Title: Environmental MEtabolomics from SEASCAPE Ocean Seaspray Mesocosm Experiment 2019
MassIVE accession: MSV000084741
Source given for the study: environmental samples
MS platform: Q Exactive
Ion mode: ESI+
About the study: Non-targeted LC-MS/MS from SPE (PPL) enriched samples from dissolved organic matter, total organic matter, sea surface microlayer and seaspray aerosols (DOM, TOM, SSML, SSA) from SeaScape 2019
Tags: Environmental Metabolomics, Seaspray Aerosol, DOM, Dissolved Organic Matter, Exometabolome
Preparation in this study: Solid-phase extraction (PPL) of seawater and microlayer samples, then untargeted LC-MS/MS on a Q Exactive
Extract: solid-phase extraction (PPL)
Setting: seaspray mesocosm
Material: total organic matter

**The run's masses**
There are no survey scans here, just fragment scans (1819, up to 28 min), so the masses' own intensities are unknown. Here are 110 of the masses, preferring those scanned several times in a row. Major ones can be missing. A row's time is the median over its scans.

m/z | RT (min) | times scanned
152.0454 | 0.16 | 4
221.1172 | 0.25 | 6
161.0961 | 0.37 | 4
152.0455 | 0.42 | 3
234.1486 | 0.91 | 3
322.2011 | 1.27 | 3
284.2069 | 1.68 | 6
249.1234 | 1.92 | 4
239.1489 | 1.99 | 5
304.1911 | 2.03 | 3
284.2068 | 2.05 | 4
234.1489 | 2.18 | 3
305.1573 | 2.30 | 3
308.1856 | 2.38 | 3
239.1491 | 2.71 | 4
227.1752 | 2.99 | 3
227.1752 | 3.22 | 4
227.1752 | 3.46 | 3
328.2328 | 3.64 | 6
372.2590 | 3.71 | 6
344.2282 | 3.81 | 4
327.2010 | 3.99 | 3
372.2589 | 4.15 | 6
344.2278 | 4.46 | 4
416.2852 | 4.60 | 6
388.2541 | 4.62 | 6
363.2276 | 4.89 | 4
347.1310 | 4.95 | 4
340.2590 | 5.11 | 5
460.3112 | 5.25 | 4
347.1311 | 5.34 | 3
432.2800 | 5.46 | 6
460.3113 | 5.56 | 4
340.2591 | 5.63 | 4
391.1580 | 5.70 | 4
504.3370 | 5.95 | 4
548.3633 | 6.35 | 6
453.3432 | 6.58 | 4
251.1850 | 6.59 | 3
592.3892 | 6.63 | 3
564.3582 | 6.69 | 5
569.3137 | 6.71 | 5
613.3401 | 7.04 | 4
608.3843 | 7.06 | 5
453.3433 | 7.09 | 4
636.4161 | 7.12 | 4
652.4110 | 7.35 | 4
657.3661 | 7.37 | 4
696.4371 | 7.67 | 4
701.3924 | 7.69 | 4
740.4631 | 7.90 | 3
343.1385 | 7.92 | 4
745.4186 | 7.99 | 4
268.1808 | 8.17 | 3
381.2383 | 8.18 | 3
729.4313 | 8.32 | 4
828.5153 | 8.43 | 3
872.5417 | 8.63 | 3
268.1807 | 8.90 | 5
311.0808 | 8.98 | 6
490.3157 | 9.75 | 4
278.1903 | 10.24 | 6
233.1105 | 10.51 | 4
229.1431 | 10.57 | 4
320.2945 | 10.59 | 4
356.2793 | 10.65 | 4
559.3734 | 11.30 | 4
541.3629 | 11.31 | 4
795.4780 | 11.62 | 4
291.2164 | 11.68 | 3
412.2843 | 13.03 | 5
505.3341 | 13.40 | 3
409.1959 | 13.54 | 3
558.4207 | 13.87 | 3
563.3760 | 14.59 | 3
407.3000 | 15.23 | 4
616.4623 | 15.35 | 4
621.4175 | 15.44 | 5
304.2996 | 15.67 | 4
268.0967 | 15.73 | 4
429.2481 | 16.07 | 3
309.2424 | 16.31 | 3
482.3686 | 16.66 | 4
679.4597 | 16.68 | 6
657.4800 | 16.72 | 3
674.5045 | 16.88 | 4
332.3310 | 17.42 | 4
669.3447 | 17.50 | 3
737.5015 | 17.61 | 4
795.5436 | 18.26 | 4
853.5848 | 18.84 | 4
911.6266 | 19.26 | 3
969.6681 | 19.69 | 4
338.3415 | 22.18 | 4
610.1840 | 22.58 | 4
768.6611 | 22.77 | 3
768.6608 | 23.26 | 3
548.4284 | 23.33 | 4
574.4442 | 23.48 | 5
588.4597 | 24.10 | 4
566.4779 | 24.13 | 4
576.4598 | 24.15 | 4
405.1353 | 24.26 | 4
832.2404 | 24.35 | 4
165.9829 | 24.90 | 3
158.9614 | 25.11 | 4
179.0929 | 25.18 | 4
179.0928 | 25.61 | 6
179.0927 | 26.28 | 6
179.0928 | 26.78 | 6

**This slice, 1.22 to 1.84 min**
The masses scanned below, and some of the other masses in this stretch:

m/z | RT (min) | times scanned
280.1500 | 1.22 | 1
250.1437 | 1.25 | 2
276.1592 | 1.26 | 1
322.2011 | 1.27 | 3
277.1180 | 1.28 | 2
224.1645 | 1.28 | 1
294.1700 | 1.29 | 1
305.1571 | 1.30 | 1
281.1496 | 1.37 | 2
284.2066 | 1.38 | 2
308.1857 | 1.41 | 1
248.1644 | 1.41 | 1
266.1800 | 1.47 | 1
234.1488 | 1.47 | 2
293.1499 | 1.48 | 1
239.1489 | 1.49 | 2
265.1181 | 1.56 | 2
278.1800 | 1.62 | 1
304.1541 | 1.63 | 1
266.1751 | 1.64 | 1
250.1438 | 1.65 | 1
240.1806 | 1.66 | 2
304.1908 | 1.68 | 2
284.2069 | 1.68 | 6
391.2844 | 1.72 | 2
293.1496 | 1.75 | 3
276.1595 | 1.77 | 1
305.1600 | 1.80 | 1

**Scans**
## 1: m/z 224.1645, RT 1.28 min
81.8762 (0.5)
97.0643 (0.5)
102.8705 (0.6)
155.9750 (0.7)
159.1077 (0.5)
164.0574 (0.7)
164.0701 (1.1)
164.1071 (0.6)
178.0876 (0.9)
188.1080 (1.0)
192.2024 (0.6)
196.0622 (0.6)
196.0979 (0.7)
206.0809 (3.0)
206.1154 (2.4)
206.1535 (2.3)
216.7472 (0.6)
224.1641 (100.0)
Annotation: Tentative composition C13H22NO2+.

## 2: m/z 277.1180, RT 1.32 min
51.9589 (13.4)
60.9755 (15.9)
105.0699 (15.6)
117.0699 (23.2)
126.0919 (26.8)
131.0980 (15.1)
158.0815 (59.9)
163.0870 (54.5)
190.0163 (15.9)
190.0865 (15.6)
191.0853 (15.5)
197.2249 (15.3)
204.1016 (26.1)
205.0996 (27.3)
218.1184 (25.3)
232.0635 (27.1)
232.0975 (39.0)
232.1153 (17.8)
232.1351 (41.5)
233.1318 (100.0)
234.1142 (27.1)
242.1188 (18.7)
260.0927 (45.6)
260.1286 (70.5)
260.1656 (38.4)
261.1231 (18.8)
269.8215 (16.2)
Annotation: Tentative composition C14H17N2O4+.

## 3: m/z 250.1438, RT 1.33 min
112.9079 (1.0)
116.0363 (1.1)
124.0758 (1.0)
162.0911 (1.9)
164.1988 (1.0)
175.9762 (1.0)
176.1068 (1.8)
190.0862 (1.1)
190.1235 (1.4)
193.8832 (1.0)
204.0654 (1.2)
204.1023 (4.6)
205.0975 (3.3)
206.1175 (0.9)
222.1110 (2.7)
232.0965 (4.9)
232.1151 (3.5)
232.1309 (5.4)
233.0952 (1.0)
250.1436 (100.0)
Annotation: Tentative composition C14H20NO3+. A better scan would help confirm this.

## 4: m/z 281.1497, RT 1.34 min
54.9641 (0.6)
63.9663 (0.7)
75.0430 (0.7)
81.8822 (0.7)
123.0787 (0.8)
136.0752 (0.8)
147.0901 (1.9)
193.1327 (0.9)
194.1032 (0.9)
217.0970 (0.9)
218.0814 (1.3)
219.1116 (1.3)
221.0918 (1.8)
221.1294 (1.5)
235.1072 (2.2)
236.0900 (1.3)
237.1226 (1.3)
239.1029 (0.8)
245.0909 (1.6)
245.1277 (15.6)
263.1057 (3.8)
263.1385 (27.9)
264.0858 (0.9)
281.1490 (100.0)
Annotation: The ion is C14H21N2O4+.
Assigned peaks: 218.0814 C12H12NO3+ | 219.1116 C12H15N2O2+ (C2H6O2 lost) | 221.0918 C11H13N2O3+ (C3H8O lost) | 235.1072 C12H15N2O3+ (C2H6O lost) | 237.1226 C12H17N2O3+ (C2H4O lost) | 245.1277 C14H17N2O2+ (2 H2O lost) | 263.1385 C14H19N2O3+ (H2O lost) | 281.1490 C14H21N2O4+ (precursor)
Ranked candidates for C14H20N2O4 [M+H]+: NCCCC(NC(Cc1ccccc1)C(=O)O)C(=O)O 0.16 | 2,5-bis(propylamino)terephthalic acid, CCCNc1cc(C(=O)O)c(NCCC)cc1C(=O)O 0.09 | something else 0.75

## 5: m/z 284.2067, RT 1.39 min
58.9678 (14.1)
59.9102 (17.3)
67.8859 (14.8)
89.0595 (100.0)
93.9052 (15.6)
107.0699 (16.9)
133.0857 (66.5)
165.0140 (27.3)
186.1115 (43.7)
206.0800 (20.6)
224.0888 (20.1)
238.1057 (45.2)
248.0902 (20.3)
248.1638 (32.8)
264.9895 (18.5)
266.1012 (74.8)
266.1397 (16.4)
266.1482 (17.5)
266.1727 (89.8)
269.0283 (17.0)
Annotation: The ion is C12H30NO6+. A better scan would help confirm this.

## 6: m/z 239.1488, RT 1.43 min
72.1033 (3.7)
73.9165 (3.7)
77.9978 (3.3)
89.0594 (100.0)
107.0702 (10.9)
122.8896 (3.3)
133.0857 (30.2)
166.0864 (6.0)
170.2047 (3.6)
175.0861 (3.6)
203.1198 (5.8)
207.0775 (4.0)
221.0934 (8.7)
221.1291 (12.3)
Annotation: Tentatively pentaethylene glycol, OCCOCCOCCOCCOCCO (C10H22O6, [M+H]+).
Assigned peaks: 89.0594 C4H9O2+ | 107.0702 C4H11O3+ | 133.0857 C6H13O3+
Ranked candidates for C10H22O6 [M+H]+: pentaethylene glycol, OCCOCCOCCOCCOCCO 0.52 | something else 0.48

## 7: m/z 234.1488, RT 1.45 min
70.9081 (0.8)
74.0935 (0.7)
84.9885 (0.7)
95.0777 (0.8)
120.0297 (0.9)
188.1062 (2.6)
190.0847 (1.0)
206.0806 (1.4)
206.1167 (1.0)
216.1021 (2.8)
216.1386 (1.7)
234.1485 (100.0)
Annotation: The ion is C14H20NO2+.

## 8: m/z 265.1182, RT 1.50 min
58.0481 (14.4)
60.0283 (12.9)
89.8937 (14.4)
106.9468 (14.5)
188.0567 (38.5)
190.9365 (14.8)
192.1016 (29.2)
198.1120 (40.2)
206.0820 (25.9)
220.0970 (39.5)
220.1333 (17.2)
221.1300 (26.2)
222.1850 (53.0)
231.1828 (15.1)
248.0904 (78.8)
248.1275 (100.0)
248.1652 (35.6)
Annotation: Likely formula C13H16N2O4 ([M+H]+, ion C13H17N2O4+). Some main peaks are unassigned, so the spectrum may be mixed.

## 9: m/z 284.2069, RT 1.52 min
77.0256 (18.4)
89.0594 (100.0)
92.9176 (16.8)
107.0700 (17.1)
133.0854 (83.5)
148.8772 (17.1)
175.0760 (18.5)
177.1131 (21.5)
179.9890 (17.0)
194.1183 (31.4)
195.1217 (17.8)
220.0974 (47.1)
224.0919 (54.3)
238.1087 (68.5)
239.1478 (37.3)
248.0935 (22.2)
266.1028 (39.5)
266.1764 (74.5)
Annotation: Tentative composition C12H30NO6+.

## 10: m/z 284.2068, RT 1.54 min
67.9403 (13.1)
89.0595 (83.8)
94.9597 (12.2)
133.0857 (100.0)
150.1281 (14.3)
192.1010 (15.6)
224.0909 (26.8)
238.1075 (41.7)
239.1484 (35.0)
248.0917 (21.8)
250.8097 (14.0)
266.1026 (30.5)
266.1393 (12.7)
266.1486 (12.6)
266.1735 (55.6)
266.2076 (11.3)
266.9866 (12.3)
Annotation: Tentative composition C12H30NO6+.

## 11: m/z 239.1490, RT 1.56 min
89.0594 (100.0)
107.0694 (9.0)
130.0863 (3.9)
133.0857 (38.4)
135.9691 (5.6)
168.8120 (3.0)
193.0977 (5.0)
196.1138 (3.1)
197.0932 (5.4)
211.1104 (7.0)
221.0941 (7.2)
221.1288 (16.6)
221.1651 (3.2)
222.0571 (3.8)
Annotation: Tentatively pentaethylene glycol, OCCOCCOCCOCCOCCO or a related isomer (C10H22O6, [M+H]+). A better scan would help confirm this.
Assigned peaks: 89.0594 C4H9O2+ | 107.0694 C4H11O3+ | 133.0857 C6H13O3+
Ranked candidates for C10H22O6 [M+H]+: pentaethylene glycol, OCCOCCOCCOCCOCCO 0.39 | something else 0.61

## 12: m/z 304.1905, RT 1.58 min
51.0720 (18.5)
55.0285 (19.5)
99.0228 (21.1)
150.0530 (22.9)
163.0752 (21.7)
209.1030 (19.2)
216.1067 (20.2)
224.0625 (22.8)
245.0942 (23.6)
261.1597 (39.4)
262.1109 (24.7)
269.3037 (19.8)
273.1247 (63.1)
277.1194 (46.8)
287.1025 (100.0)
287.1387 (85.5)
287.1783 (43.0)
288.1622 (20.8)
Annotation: Tentative composition C18H26NO3+. This ion alone may not settle the call. Some main peaks are unassigned, so the spectrum may be mixed.

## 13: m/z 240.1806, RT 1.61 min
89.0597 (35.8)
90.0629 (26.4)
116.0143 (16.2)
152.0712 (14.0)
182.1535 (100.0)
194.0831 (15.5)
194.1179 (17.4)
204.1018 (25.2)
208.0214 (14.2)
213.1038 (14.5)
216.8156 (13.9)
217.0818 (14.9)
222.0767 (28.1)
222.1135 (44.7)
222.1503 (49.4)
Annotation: The ion is C10H26NO5+. A better scan would help confirm this.

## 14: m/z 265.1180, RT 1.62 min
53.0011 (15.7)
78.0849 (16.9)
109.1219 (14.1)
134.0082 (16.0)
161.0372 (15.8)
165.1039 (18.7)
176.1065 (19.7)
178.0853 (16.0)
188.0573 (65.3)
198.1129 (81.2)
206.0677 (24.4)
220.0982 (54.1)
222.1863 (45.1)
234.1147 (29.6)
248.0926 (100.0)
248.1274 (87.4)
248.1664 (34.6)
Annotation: Likely formula C13H16N2O4 ([M+H]+, ion C13H17N2O4+).

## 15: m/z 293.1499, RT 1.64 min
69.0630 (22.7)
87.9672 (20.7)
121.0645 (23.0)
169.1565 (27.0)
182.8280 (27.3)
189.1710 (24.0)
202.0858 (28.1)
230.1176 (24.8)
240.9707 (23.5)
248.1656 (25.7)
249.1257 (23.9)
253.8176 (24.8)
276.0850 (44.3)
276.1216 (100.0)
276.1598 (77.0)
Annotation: Tentative composition C15H21N2O4+. A better scan would help confirm this. Some main peaks are unassigned, so the spectrum may be mixed.

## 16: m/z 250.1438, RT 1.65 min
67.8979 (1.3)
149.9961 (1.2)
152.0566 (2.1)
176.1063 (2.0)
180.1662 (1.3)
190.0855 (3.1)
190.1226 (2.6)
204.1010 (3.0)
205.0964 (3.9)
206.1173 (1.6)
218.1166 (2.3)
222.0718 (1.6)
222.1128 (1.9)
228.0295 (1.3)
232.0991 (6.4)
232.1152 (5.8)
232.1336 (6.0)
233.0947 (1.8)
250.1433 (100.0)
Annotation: Tentative composition C14H20NO3+.

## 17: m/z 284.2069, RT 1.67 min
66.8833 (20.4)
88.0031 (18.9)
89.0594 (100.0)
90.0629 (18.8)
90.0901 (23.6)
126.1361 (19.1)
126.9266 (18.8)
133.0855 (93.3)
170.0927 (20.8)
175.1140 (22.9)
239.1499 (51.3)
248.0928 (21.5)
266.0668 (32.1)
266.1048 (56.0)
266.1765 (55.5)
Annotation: The ion is C12H30NO6+. A better scan would help confirm this.

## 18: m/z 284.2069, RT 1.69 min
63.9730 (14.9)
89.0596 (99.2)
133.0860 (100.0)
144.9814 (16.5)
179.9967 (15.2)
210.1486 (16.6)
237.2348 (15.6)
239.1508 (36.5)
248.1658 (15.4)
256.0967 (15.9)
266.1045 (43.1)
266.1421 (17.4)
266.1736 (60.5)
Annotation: The ion is C12H30NO6+. A better scan would help confirm this.

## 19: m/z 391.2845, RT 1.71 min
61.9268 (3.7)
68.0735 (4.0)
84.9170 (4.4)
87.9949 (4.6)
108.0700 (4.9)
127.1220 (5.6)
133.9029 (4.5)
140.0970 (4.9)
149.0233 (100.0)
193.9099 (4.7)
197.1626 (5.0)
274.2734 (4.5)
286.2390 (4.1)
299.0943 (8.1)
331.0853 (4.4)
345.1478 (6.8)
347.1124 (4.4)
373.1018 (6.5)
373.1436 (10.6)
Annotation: Likely formula C24H38O4 ([M+H]+, ion C24H39O4+).
Assigned peaks: 149.0233 C8H5O3+

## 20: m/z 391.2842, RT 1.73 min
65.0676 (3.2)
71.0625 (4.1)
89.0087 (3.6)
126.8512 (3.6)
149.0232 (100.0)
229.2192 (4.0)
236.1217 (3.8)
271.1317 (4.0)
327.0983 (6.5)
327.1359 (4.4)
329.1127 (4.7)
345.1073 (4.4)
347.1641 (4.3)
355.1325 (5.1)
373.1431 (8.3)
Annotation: Tentatively Diisooctyl phthalate, CC(C)CCCCCOC(=O)c1ccccc1C(=O)OCCCCCC(C)C or a related isomer (C24H38O4, [M+H]+).
Assigned peaks: 149.0232 C8H5O3+
Ranked candidates for C24H38O4 [M+H]+: Dioctyl Phthalate, CCCCCCCCOC(=O)c1ccccc1C(=O)OCCCCCCCC 0.06 | Diisooctyl phthalate, CC(C)CCCCCOC(=O)c1ccccc1C(=O)OCCCCCC(C)C 0.06 | something else 0.88

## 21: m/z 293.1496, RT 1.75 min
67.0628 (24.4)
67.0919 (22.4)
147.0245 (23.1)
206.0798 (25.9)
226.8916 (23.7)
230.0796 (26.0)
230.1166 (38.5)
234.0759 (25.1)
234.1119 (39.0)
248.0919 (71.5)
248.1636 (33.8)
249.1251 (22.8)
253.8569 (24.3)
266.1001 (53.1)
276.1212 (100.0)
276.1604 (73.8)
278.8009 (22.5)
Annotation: Tentative composition C15H21N2O4+.

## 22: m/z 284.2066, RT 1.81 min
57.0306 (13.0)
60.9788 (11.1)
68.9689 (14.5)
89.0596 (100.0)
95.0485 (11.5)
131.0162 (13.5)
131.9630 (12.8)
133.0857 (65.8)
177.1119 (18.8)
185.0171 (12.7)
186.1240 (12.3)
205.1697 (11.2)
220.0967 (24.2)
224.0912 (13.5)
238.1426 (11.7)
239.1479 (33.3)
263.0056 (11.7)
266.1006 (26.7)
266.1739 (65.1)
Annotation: The ion is C12H30NO6+. A better scan would help confirm this.

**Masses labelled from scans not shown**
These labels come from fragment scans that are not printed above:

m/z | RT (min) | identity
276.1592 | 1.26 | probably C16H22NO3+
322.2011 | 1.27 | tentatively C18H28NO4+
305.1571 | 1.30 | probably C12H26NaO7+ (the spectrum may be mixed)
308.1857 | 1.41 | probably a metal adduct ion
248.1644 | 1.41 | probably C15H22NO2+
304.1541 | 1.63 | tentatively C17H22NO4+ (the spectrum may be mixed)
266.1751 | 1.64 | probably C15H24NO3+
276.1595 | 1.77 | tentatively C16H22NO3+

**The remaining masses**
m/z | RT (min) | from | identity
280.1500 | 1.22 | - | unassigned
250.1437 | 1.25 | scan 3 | tentatively C14H20NO3+
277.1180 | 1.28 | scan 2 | tentatively C14H17N2O4+
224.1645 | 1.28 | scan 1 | tentatively C13H22NO2+
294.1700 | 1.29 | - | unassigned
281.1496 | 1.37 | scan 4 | C14H21N2O4+
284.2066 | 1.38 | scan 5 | probably C12H30NO6+, in a PEG-type series, so probably a contaminant
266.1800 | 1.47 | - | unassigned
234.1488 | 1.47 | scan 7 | probably C14H20NO2+
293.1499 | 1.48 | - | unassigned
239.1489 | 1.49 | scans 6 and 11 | tentatively pentaethylene glycol, C10H22O6 [M+H]+, usually a lab contaminant
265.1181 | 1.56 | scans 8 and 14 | probably C13H16N2O4 [M+H]+ (the spectrum may be mixed)
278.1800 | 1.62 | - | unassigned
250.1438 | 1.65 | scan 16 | tentatively C14H20NO3+
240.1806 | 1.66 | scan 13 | probably C10H26NO5+, in a PEG-type series, so probably a contaminant
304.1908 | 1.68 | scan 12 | tentatively C18H26NO3+ (the spectrum may be mixed)
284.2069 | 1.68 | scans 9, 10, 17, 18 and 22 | tentatively C12H30NO6+, in a PEG-type series, so probably a contaminant
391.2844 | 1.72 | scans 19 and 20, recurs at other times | tentatively Diisooctyl phthalate or an isomer, C24H38O4 [M+H]+, usually a lab contaminant (perhaps background, or a peak's tail)
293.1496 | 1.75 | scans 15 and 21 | tentatively C15H21N2O4+ (the spectrum may be mixed)
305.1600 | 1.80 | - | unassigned